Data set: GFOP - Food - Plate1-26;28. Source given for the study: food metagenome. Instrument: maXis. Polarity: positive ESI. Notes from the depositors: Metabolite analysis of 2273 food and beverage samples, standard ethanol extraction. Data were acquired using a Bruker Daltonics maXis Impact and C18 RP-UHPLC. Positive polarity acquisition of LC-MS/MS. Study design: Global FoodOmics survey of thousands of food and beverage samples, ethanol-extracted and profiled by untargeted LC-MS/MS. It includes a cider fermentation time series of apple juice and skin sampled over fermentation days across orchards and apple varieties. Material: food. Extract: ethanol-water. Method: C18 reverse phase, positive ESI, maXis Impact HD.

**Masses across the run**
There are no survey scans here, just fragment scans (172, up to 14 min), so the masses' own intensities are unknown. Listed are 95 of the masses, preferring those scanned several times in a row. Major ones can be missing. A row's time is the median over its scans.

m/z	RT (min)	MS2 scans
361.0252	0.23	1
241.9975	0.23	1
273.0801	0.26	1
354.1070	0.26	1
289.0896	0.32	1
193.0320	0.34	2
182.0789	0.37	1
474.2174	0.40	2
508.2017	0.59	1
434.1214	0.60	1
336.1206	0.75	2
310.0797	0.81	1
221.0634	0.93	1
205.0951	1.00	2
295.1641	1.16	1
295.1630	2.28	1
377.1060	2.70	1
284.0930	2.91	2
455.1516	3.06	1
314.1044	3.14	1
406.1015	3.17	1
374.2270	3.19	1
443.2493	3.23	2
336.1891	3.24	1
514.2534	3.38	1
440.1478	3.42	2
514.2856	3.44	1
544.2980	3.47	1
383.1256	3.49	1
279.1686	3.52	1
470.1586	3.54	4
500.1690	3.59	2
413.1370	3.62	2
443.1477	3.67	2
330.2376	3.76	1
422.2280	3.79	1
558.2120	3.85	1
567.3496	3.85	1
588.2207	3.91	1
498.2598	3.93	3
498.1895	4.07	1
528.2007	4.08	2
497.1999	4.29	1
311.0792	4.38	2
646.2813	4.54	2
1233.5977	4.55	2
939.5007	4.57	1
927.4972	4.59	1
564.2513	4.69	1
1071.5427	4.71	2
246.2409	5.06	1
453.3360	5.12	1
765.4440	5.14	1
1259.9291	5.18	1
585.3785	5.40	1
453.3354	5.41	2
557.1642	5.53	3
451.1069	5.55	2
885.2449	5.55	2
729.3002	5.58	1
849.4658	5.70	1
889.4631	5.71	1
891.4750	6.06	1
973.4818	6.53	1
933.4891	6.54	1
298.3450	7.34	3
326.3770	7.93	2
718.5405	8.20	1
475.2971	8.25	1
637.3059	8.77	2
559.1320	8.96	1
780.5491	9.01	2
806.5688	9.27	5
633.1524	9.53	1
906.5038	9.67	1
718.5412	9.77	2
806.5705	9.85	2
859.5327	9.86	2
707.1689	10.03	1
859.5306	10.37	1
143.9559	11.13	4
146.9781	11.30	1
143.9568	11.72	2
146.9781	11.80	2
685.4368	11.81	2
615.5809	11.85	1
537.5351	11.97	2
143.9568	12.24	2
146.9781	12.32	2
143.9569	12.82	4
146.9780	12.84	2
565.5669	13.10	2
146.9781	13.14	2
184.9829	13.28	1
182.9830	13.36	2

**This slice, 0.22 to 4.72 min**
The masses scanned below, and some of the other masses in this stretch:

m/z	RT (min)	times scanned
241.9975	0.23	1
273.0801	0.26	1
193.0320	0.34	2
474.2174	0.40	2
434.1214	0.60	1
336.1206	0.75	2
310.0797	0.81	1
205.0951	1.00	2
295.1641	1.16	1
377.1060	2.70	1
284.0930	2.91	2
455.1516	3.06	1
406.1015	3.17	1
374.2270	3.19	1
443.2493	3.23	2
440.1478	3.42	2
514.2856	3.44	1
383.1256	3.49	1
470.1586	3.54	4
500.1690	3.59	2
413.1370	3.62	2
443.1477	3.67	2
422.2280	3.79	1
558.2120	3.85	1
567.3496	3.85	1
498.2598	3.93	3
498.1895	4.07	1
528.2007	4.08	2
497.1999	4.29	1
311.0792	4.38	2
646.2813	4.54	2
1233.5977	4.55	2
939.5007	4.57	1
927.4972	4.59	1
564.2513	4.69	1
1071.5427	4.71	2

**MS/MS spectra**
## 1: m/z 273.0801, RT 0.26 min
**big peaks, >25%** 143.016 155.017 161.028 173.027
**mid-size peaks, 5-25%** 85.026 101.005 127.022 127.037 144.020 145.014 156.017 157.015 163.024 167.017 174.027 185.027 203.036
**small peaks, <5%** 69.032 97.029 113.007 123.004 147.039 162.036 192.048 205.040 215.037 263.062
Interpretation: Candidate ion formulas, none certain: C7H14N4NaO6+, score 0.11. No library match.

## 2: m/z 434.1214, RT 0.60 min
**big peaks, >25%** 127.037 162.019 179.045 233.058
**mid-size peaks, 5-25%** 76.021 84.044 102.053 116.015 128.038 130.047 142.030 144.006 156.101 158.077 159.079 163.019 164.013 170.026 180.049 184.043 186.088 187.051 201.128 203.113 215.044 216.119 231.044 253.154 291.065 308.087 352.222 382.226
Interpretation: C16H24N3O9S+; most likely C16H23N3O9S as [M+H]+. No structure assigned. Likely class: Carboxylic acids and derivatives.
Peaks: 76.021: C2H6NS+; 84.044: C4H6NO+; 102.053: C4H8NO2+; 156.101: C8H14NO2+; 170.026: C7H8NO2S+; 179.045: C8H7N2O3+; 184.043: C8H10NO2S+; 186.088: C7H12N3O3+; 187.051: C10H7N2O2+; 201.128: C14H17O+; 215.044: C11H7N2O3+; 253.154: C13H21N2O3+ (loss of C3H3NO6S); 291.065: C10H15N2O6S+ (loss of C6H9NO3); 308.087: C13H14N3O6+

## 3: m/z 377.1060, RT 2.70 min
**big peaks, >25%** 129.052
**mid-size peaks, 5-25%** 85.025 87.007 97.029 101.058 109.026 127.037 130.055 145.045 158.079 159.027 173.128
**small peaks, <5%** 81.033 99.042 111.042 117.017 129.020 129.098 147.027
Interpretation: Ion formula probably C15H21O11+. Another ion of the same compound would help confirm this. Some main peaks are unassigned, so the spectrum may be mixed.

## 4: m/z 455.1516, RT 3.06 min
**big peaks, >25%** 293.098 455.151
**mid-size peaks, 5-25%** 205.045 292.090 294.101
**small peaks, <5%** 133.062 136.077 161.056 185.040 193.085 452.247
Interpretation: Ion formula probably C19H28NaO11+.
Peaks: 133.062: C7H10NaO+; 161.056: C8H10NaO2+; 205.045: C9H10NaO4+; 293.098: C13H18NaO6+ (loss of C6H10O5); 455.151: C19H28NaO11+ precursor

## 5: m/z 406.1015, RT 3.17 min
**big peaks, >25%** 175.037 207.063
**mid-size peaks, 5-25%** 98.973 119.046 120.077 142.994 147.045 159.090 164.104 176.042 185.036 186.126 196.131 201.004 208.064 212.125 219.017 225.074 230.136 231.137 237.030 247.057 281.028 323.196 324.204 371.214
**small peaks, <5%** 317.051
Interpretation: Formula only (level 4): C16H18F3N3O4S, [M+H]+.
Peaks: 119.046: C3H7N2O3+; 120.077: C3H10N3O2+; 159.090: C10H11N2+; 164.104: C5H14N3O3+; 186.126: C13H16N+; 281.028: C13H10FO4S+ (loss of C3H9F2N3)

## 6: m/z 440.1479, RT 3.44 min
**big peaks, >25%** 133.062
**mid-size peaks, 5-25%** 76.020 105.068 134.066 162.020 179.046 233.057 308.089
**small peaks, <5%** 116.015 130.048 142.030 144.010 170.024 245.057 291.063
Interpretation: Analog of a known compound (COc1cc(CNC(CCC(=O)NC(CS)C(=O)NCC(=O)O)C(=O)O)cc(OC)c1O); mass difference -34.0055, -H2O2. Formula C19H25N3O7S, [M+H]+. Suggests H2O2 fewer. Treat the relationship as a lead only.
Peaks: 76.020: C2H6NS+; 133.062: C4H9N2O3+

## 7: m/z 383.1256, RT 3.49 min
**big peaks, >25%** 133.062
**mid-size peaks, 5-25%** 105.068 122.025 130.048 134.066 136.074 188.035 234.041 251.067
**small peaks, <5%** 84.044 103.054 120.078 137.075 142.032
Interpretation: C17H23N2O6S+; most likely C17H22N2O6S as [M+H]+. No structure assigned. Likely class: Carboxylic acids and derivatives.
Possible structures for C17H22N2O6S [M+H]+ (probability): 19% O=C(CCC(NCC=Cc1ccc(O)cc1)C(=O)O)NC(CS)C(=O)O (in silico); 14% NC(CCC(=O)NC(CSCC=Cc1ccc(O)cc1)C(=O)O)C(=O)O; 67% something else
Peaks: 105.068: C8H9+; 122.025: C6H4NO2+; 133.062: C4H9N2O3+

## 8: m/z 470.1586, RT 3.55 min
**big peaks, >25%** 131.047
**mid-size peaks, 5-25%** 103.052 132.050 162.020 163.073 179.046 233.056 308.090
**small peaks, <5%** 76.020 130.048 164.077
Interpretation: C20H28N3O8S+; most likely C20H27N3O8S as [M+H]+. No structure assigned. Likely class: Carboxylic acids and derivatives.
Possible structures for C20H27N3O8S [M+H]+ (probability): 23% COc1cc(C=CCSCC(NC(=O)CCC(N)C(=O)O)C(=O)NCC(=O)O)ccc1O; 5% COc1cc(C=CCNC(CCC(=O)NC(CS)C(=O)NCC(=O)O)C(=O)O)ccc1O (in silico); 72% something else
Peaks: 103.052: C8H7+; 131.047: C4H7N2O3+; 163.073: C5H11N2O4+; 179.046: C8H7N2O3+

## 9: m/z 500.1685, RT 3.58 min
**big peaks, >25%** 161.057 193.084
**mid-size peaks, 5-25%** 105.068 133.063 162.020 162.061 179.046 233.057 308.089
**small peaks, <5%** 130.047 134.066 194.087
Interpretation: C21H30N3O9S+; most likely C21H29N3O9S as [M+H]+. No structure assigned. Likely class: Carboxylic acids and derivatives.
Possible structures for C21H29N3O9S [M+H]+ (probability): 43% S-sinapylglutathione, COc1cc(C=CCSCC(NC(=O)CCC(N)C(=O)O)C(=O)NCC(=O)O)cc(OC)c1O; 6% sinapyl-glutathione, COc1cc(C=CCNC(CCC(=O)NC(CS)C(=O)NCC(=O)O)C(=O)O)cc(OC)c1O; 51% something else
Peaks: 133.063: C4H9N2O3+; 161.057: C5H9N2O4+; 179.046: C8H7N2O3+

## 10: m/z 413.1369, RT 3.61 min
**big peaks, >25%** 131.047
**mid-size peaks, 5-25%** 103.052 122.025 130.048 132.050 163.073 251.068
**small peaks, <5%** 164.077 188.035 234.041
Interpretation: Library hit: COc1cc(C=CCNC(CCC(=O)NC(CS)C(=O)O)C(=O)O)ccc1O; C18H24N2O7S; [M+H]+.
Peaks: 130.048: C5H8NO3+; 131.047: C4H7N2O3+; 163.073: C5H11N2O4+; 188.035: C10H6NO3+

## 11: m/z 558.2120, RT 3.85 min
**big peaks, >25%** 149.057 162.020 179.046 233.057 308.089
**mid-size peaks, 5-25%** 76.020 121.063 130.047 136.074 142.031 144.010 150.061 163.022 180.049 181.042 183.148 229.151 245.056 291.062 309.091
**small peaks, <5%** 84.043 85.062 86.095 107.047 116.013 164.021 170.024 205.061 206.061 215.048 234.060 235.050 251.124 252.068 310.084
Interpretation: C24H36N3O10S+; most likely C24H35N3O10S as [M+H]+. No structure assigned.
Peaks: 76.020: C2H6NS+; 84.043: C4H6NO+; 142.031: C6H8NOS+; 144.010: C5H6NO2S+; 149.057: C4H9N2O4+; 164.021: C4H6NO6+; 179.046: C8H7N2O3+; 181.042: C8H9N2OS+; 183.148: C10H19N2O+; 245.056: C12H9N2O4+

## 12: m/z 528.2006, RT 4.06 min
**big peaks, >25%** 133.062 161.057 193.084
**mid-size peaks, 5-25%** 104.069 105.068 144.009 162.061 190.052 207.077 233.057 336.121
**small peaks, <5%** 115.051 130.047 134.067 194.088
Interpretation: C23H34N3O9S+; most likely C23H33N3O9S as [M+H]+. No structure assigned.
Possible structures for C23H33N3O9S [M+H]+ (probability): 21% CCOC(=O)CNC(=O)C(CSCC=Cc1cc(OC)c(O)c(OC)c1)NC(=O)CCC(N)C(=O)O (in silico); 79% something else
Peaks: 104.069: C4H10NO2+; 133.062: C4H9N2O3+; 161.057: C5H9N2O4+

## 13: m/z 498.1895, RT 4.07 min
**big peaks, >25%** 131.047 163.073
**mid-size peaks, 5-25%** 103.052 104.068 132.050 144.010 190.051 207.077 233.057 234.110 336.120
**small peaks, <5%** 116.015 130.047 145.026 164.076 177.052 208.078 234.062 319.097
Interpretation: Ion formula probably C25H29ClN5O4+.
Peaks: 190.051: C10H8NO3+

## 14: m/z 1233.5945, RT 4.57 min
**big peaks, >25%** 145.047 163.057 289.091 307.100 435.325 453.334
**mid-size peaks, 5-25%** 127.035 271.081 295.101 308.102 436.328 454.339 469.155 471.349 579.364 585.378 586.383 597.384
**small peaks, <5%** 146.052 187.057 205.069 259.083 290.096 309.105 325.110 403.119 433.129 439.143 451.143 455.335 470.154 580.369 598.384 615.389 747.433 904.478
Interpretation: Ion formula probably C59H93O27+.
Peaks: 271.081: C12H15O7+; 289.091: C12H17O8+; 295.101: C11H19O9+; 307.100: C12H19O9+; 435.325: C30H43O2+; 453.334: C30H45O3+; 471.349: C30H47O4+

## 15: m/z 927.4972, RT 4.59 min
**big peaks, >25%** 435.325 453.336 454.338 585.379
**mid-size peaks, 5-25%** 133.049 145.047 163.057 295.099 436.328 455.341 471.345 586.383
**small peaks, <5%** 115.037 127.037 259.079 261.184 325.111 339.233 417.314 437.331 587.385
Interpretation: C47H75O18+; most likely C47H74O18 as [M+H]+. No structure assigned.
Peaks: 133.049: C5H9O4+; 295.099: C18H15O4+; 435.325: C30H43O2+; 453.336: C30H45O3+; 471.345: C30H47O4+

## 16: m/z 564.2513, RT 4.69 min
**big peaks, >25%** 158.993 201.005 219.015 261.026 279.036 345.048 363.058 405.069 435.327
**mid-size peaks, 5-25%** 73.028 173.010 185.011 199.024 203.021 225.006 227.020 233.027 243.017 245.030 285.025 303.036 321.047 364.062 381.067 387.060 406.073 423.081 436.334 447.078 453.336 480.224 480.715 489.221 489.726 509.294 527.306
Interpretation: Neutral losses: C2H5NO2 to 489.221. Fragments with one fitting formula: 73.028 C3H5O2+. No formula scored well. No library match.

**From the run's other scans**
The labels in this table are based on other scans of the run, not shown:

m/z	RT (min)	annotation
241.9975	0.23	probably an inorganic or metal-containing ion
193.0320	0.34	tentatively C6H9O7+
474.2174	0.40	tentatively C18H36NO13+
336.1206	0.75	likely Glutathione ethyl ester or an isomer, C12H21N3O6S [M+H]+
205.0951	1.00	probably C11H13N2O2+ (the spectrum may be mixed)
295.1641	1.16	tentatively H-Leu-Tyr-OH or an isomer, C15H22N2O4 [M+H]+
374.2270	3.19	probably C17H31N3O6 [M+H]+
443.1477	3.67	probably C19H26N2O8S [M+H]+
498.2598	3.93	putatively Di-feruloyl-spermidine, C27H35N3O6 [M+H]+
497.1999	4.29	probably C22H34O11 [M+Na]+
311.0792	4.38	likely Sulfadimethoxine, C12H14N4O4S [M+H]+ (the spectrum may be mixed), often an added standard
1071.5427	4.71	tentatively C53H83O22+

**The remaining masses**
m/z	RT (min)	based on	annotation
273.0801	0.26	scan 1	unknown
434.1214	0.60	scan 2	probably C16H23N3O9S [M+H]+
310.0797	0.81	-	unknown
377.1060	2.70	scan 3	tentatively C15H21O11+ (the spectrum may be mixed)
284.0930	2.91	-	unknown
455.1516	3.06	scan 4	tentatively C19H28NaO11+
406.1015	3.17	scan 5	probably C16H18F3N3O4S [M+H]+
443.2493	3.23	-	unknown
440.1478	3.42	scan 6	probably C19H25N3O7S [M+H]+
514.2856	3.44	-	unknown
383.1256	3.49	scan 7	probably C17H22N2O6S [M+H]+
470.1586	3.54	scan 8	probably C20H27N3O8S [M+H]+
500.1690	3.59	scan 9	probably C21H29N3O9S [M+H]+
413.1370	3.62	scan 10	putatively COc1cc(C=CCNC(CCC(=O)NC(CS)C(=O)O)C(=O)O)ccc1O, C18H24N2O7S [M+H]+
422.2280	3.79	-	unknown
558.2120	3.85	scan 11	probably C24H35N3O10S [M+H]+
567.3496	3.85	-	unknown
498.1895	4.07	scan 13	tentatively C25H29ClN5O4+
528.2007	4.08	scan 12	probably C23H33N3O9S [M+H]+
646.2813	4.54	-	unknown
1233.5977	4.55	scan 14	tentatively C59H93O27+
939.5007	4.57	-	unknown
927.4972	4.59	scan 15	probably C47H74O18 [M+H]+
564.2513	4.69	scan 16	unknown